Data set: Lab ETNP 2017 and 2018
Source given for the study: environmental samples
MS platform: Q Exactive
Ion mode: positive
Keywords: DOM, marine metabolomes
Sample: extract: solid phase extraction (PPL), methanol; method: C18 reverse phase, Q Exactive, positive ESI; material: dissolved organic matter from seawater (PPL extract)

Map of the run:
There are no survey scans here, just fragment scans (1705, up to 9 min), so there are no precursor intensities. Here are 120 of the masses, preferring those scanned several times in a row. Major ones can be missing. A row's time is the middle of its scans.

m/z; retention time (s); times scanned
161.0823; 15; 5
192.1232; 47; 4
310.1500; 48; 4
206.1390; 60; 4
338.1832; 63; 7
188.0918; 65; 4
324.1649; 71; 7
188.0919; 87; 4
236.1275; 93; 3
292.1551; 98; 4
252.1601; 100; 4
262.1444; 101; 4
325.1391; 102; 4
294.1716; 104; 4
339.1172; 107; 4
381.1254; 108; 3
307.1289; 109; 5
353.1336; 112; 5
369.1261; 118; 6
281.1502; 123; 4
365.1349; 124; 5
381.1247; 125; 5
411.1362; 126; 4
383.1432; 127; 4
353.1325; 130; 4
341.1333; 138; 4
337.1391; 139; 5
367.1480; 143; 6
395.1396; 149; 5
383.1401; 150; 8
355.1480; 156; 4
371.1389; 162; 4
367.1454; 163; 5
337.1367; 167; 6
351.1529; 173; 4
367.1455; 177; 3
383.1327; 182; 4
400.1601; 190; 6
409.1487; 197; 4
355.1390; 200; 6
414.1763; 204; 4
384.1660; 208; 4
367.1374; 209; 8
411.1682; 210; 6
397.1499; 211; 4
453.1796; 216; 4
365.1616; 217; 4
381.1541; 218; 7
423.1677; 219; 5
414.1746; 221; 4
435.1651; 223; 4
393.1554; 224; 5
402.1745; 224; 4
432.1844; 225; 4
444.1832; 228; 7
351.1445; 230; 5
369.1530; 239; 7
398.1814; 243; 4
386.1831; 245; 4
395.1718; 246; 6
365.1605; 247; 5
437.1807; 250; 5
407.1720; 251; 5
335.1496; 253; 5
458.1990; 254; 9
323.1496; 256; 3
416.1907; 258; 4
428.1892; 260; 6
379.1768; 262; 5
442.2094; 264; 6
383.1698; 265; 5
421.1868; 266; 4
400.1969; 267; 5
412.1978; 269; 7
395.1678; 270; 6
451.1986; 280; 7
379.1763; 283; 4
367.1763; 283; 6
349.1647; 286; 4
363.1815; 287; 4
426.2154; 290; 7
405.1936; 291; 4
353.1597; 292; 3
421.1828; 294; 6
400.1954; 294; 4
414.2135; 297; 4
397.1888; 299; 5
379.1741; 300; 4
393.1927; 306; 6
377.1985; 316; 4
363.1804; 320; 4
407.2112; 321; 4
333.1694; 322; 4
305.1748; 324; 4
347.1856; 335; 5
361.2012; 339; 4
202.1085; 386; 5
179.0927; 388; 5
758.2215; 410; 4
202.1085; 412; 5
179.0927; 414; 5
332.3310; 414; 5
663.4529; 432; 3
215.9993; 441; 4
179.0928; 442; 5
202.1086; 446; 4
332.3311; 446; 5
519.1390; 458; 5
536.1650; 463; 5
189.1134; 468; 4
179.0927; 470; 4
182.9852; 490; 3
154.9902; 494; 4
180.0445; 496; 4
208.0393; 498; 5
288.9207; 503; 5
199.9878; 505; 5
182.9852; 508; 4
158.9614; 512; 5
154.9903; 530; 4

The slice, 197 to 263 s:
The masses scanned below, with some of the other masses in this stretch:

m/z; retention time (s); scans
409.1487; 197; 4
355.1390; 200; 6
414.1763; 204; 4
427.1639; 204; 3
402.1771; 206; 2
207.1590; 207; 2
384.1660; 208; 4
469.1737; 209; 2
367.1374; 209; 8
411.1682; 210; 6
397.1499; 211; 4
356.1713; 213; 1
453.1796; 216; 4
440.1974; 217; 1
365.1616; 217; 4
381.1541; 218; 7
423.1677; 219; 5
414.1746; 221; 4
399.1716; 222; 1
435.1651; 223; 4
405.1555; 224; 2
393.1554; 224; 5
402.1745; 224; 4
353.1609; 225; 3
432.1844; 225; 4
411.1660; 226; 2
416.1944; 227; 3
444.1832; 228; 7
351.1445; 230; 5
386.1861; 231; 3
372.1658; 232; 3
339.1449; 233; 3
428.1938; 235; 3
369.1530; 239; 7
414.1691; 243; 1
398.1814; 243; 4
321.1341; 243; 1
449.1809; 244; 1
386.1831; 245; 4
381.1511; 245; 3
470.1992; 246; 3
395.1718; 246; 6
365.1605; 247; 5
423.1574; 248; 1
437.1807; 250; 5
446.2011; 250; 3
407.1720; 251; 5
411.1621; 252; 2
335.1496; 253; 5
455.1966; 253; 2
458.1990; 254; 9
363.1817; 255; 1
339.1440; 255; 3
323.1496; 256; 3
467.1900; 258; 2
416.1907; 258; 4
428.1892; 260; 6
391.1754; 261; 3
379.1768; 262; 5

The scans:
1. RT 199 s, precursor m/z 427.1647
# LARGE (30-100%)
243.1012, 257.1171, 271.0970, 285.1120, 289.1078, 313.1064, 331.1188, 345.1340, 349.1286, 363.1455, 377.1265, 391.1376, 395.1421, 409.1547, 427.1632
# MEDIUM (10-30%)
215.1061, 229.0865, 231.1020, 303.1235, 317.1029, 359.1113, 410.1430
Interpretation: Likely calcium adduct ion: CaC16H34NO7Cl+.

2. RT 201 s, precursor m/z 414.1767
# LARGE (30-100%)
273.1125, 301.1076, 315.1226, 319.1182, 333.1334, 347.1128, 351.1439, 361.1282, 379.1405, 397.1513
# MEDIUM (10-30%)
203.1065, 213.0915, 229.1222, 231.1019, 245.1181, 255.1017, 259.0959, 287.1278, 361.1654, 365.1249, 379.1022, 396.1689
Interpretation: Ion C19H28NO9+, likely [M+NH4]+ of C19H24O9; structure open.
Annotated peaks: 203.1065 C13H15O2+; 213.0915 C14H13O2+; 229.1222 C15H17O2+; 231.1019 C14H15O3+; 245.1181 C15H17O3+; 255.1017 C16H15O3+; 273.1125 C16H17O4+; 287.1278 C17H19O4+; 301.1076 C17H17O5+; 315.1226 C18H19O5+; 319.1182 C17H19O6+; 333.1334 C18H21O6+; 347.1128 C18H19O7+; 351.1439 C18H23O7+ (loss of CH5NO2); 361.1282 C19H21O7+ (loss of 2 H2O + NH3)

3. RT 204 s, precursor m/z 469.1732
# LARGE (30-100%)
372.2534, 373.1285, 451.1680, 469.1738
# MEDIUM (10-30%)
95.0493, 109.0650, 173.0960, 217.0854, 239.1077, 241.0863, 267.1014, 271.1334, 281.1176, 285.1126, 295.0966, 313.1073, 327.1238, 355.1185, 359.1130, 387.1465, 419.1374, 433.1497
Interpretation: Fragments with one fitting formula: 109.0650 C7H9O+, 95.0493 C6H7O+. Formula: undetermined. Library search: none.

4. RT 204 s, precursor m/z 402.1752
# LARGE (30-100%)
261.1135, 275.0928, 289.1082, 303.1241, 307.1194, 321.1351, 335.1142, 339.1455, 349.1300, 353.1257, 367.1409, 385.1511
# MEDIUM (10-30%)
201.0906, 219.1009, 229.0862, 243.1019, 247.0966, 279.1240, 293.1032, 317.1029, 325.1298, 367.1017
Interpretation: Ion C18H28NO9+, likely [M+NH4]+ of C18H24O9; structure open.

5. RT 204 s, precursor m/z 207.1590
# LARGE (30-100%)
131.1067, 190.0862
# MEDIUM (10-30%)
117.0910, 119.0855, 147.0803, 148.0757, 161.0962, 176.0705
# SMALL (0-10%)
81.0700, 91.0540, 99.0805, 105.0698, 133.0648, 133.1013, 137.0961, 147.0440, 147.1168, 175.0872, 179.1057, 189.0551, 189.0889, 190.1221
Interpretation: Ion C10H23O4+, likely [M+H]+ of C10H22O4; structure open.

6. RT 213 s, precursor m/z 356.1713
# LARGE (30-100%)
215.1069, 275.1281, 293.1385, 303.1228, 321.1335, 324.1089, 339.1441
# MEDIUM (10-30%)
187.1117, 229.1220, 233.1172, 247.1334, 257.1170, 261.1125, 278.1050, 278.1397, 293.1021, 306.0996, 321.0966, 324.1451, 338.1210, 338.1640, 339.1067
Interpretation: Losses from the precursor: NH3 to 339.1441, CH4O to 324.1451, H2O + NH3 to 321.1335. Ranked ion formulas (unconfirmed): C17H26NO7+, score 0.71. If C17H26NO7+: assigned product ions: 339.1441 C17H23O7+, 324.1451 C16H22NO6+, 321.1335 C17H21O6+, 303.1228 C17H19O5+, 293.1385 C16H21O5+, 293.1021 C15H17O6+, 278.1397 C15H20NO4+, 275.1281 C16H19O4+, 261.1125 C15H17O4+, 257.1170 C16H17O3+, 247.1334 C15H19O3+, 233.1172 C14H17O3+, 229.1220 C15H17O2+, 215.1069 C14H15O2+, 187.1117 C13H15O+. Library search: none.

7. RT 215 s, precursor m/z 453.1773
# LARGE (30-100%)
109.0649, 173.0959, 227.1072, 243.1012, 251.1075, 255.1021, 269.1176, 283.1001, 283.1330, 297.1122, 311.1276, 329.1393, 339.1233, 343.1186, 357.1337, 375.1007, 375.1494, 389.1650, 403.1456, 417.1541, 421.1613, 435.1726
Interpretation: Ion formula probably C22H29O10+.
Annotated peaks: 109.0649 C7H9O+; 173.0959 C12H13O+; 227.1072 C15H15O2+; 243.1012 C15H15O3+; 255.1021 C16H15O3+; 269.1176 C17H17O3+; 283.1330 C18H19O3+; 311.1276 C19H19O4+; 329.1393 C19H21O5+; 339.1233 C20H19O5+; 343.1186 C19H19O6+; 357.1337 C20H21O6+; 417.1541 C22H25O8+ (loss of 2 H2O)

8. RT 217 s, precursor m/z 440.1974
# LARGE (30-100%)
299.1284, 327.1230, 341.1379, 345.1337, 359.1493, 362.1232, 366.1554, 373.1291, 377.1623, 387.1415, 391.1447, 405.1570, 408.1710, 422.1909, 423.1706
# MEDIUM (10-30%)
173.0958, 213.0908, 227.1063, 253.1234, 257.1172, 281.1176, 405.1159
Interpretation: Likely calcium adduct ion: CaC15H36N4O6S+.

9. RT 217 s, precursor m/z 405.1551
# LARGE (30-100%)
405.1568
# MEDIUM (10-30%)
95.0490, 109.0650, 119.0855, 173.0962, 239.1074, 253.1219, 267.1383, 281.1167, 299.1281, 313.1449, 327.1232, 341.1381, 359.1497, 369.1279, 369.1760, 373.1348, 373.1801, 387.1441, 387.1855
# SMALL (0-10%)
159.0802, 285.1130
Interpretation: Ion formula C21H25O8+; adduct and structure open.
Annotated peaks: 95.0490 C6H7O+; 109.0650 C7H9O+; 119.0855 C9H11+; 159.0802 C11H11O+; 173.0962 C12H13O+; 239.1074 C16H15O2+; 253.1219 C17H17O2+; 267.1383 C18H19O2+; 281.1167 C18H17O3+; 285.1130 C17H17O4+; 299.1281 C18H19O4+; 327.1232 C19H19O5+ (loss of C2H6O3); 341.1381 C20H21O5+ (loss of CH2O2 + H2O); 359.1497 C20H23O6+ (loss of CH2O2); 387.1441 C21H23O7+ (loss of H2O); 405.1568 C21H25O8+ precursor

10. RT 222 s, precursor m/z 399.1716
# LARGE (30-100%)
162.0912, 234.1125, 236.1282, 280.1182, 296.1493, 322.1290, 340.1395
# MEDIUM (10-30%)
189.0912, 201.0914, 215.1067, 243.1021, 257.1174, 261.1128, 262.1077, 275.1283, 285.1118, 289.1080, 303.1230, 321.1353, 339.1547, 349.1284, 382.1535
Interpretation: Formula: undetermined. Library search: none.

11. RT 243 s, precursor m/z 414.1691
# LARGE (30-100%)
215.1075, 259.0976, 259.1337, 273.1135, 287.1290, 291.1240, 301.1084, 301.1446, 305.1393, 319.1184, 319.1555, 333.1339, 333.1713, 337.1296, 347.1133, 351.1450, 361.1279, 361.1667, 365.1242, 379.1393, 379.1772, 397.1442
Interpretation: Reads as metal adduct ion.

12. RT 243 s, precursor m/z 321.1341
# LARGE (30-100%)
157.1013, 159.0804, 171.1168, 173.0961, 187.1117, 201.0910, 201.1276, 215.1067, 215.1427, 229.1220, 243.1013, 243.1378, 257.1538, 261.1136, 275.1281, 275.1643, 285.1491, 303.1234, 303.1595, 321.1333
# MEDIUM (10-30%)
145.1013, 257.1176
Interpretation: Ion C17H21O6+, likely [M+H]+ of C17H20O6; structure open.
Annotated peaks: 145.1013 C11H13+; 157.1013 C12H13+; 159.0804 C11H11O+; 171.1168 C13H15+; 173.0961 C12H13O+; 187.1117 C13H15O+; 201.0910 C13H13O2+; 201.1276 C14H17O+; 215.1067 C14H15O2+; 215.1427 C15H19O+; 229.1220 C15H17O2+ (loss of C2H4O4); 243.1013 C15H15O3+ (loss of C2H6O3); 243.1378 C16H19O2+ (loss of CH2O4); 257.1176 C16H17O3+ (loss of CH2O2 + H2O); 275.1281 C16H19O4+ (loss of CH2O2); 303.1234 C17H19O5+ (loss of H2O); 321.1333 C17H21O6+ precursor

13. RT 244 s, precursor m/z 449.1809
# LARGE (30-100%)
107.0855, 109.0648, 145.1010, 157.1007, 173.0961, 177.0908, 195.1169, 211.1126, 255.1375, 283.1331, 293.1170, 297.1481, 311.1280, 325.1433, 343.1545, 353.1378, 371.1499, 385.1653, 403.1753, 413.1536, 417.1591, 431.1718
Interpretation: Ion C23H29O9+, likely [M+H]+ of C23H28O9; structure open.
Annotated peaks: 107.0855 C8H11+; 109.0648 C7H9O+; 145.1010 C11H13+; 157.1007 C12H13+; 173.0961 C12H13O+; 177.0908 C11H13O2+; 195.1169 C15H15+; 211.1126 C15H15O+; 255.1375 C17H19O2+; 283.1331 C18H19O3+; 297.1481 C19H21O3+; 311.1280 C19H19O4+; 325.1433 C20H21O4+; 343.1545 C20H23O5+; 353.1378 C21H21O5+; 371.1499 C21H23O6+ (loss of C2H6O3); 385.1653 C22H25O6+ (loss of CH2O2 + H2O); 403.1753 C22H27O7+ (loss of CH2O2); 431.1718 C23H27O8+ (loss of H2O)

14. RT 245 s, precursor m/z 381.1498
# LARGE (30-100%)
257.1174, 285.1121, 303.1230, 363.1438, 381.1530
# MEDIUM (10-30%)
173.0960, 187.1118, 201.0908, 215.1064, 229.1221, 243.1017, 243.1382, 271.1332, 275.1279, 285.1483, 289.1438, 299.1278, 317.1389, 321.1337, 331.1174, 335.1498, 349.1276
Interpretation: Likely calcium adduct ion: CaC14H31NO6S+.

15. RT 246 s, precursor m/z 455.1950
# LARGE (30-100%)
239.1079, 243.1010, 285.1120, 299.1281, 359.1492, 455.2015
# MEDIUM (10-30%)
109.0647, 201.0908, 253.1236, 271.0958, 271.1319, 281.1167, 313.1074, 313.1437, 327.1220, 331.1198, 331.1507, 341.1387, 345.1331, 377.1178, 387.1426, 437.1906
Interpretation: Likely calcium adduct ion: CaC16H37N3O7S+.

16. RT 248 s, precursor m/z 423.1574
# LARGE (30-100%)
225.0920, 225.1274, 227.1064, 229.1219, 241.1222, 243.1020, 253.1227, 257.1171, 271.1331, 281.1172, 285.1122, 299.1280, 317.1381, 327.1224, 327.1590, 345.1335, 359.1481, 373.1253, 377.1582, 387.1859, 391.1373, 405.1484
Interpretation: Likely calcium adduct ion: CaC16H33NO7S+.

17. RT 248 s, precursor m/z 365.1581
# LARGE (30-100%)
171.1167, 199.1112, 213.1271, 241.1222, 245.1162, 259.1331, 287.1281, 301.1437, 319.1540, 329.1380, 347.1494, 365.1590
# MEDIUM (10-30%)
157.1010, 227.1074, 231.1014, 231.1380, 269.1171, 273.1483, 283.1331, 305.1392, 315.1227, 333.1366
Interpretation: Ion C19H25O7+, likely [M+H]+ of C19H24O7; structure open.
Annotated peaks: 157.1010 C12H13+; 171.1167 C13H15+; 199.1112 C14H15O+; 213.1271 C15H17O+; 227.1074 C15H15O2+; 231.1014 C14H15O3+; 231.1380 C15H19O2+; 241.1222 C16H17O2+; 259.1331 C16H19O3+; 269.1171 C17H17O3+; 273.1483 C17H21O3+ (loss of C2H4O4); 283.1331 C18H19O3+; 287.1281 C17H19O4+ (loss of C2H6O3); 301.1437 C18H21O4+ (loss of CH2O2 + H2O); 305.1392 C17H21O5+ (loss of C2H4O2); 315.1227 C18H19O5+; 319.1540 C18H23O5+ (loss of CH2O2); 329.1380 C19H21O5+ (loss of 2 H2O); 347.1494 C19H23O6+ (loss of H2O); 365.1590 C19H25O7+ precursor

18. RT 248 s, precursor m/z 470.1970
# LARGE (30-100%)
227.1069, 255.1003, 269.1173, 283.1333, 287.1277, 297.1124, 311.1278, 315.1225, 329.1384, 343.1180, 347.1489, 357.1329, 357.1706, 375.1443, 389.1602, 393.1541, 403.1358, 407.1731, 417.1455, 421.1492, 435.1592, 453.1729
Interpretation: Losses from the precursor: H2O + NH3 to 435.1592. Ranked ion formulas (unconfirmed): C21H32N3O7S+, score 0.13. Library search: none.

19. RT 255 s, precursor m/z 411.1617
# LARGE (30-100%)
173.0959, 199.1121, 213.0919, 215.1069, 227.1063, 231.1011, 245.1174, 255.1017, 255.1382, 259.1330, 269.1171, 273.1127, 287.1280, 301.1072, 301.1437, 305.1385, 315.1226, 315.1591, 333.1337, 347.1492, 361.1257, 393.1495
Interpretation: Likely calcium adduct ion: CaC15H33NO7S+.

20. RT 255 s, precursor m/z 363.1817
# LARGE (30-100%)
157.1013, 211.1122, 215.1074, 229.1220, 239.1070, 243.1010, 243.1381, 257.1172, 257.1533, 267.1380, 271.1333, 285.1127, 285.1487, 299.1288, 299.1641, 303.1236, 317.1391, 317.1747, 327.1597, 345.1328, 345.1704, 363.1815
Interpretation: Ion C20H27O6+, likely [M+H]+ of C20H26O6; structure open.
Annotated peaks: 157.1013 C12H13+; 211.1122 C15H15O+; 215.1074 C14H15O2+; 229.1220 C15H17O2+; 243.1010 C15H15O3+; 243.1381 C16H19O2+; 257.1172 C16H17O3+; 257.1533 C17H21O2+; 267.1380 C18H19O2+; 271.1333 C17H19O3+ (loss of C3H8O3); 285.1127 C17H17O4+; 285.1487 C18H21O3+ (loss of C2H6O3); 299.1288 C18H19O4+; 299.1641 C19H23O3+ (loss of CH2O2 + H2O); 303.1236 C17H19O5+ (loss of C3H8O); 317.1391 C18H21O5+ (loss of C2H6O); 317.1747 C19H25O4+ (loss of CH2O2); 327.1597 C20H23O4+ (loss of 2 H2O); 345.1704 C20H25O5+ (loss of H2O); 363.1815 C20H27O6+ precursor

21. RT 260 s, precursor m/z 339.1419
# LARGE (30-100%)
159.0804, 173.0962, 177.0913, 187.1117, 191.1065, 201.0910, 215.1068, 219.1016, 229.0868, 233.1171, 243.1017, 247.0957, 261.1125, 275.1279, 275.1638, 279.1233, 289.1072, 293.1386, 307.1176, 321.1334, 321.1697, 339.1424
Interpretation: Likely calcium adduct ion: CaC17H28O2Cl+.

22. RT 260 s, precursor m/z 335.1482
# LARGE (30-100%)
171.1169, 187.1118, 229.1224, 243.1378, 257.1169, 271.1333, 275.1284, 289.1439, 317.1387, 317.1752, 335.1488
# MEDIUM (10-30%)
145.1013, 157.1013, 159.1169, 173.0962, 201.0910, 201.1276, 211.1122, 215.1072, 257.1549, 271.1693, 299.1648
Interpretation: Ion C18H23O6+, likely [M+H]+ of C18H22O6; structure open.
Annotated peaks: 145.1013 C11H13+; 157.1013 C12H13+; 159.1169 C12H15+; 171.1169 C13H15+; 173.0962 C12H13O+; 187.1118 C13H15O+; 201.0910 C13H13O2+; 201.1276 C14H17O+; 211.1122 C15H15O+; 215.1072 C14H15O2+; 229.1224 C15H17O2+; 243.1378 C16H19O2+ (loss of C2H4O4); 257.1169 C16H17O3+ (loss of C2H6O3); 271.1333 C17H19O3+ (loss of CH2O2 + H2O); 275.1284 C16H19O4+ (loss of C2H4O2); 289.1439 C17H21O4+ (loss of CH2O2); 317.1387 C18H21O5+ (loss of H2O); 335.1488 C18H23O6+ precursor

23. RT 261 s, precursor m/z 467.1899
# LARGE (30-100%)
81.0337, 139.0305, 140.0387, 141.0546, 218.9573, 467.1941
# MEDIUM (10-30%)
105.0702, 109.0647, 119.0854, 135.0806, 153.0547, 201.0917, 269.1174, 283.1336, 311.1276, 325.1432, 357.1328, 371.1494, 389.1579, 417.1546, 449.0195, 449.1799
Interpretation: Losses from the precursor: H2O to 449.1799. Fragments with one fitting formula: 153.0547 C8H9O3+, 141.0546 C7H9O3+, 135.0806 C9H11O+, 119.0854 C9H11+, 109.0647 C7H9O+, 105.0702 C8H9+, 81.0337 C5H5O+. Formula: undetermined. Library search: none.

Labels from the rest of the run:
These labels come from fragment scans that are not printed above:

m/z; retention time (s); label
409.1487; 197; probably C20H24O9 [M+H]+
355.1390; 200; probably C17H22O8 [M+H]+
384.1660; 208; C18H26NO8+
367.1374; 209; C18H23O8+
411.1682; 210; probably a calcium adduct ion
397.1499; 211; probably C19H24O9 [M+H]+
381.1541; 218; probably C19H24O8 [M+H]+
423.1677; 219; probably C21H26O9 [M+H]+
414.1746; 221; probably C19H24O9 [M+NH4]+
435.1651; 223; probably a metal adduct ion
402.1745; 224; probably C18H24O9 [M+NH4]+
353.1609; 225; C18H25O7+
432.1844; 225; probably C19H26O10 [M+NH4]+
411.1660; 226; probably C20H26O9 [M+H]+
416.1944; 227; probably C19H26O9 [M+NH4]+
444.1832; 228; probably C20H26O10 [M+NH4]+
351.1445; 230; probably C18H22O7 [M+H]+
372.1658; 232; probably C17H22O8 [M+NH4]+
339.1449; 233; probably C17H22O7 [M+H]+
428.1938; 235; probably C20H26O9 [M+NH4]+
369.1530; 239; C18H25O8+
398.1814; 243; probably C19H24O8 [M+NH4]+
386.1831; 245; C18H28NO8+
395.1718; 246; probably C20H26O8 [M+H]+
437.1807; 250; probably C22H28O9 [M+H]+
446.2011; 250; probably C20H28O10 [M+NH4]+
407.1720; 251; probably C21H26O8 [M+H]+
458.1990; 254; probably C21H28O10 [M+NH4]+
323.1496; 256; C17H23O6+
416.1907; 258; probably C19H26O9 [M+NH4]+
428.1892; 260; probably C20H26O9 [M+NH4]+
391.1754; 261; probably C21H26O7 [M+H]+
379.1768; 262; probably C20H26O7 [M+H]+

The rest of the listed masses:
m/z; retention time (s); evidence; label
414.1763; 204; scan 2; probably C19H24O9 [M+NH4]+
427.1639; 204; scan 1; probably a calcium adduct ion
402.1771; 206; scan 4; probably C18H24O9 [M+NH4]+
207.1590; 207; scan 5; probably C10H22O4 [M+H]+
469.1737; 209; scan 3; not assigned
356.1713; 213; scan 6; not assigned
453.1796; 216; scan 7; tentatively C22H29O10+
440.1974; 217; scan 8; probably a calcium adduct ion
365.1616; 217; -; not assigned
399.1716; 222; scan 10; not assigned
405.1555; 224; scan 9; C21H25O8+
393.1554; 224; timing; probably [M+H-H2O]+ of the molecule that gives 411.1660 (C20H26O9)
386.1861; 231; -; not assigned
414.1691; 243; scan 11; probably a metal adduct ion
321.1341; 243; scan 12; probably C17H20O6 [M+H]+
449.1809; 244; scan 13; probably C23H28O9 [M+H]+
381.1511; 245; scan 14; probably a calcium adduct ion
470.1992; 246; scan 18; not assigned
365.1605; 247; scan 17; probably C19H24O7 [M+H]+
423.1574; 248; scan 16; probably a calcium adduct ion
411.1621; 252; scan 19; probably a calcium adduct ion
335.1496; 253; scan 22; probably C18H22O6 [M+H]+
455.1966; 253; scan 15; probably a calcium adduct ion
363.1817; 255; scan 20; probably C20H26O6 [M+H]+
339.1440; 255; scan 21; probably a calcium adduct ion
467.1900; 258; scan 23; not assigned

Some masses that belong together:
- At 226 s, 2 masses probably come from one molecule, C20H26O9: 411.1660 [M+H]+ and 393.1554 [M+H-H2O]+.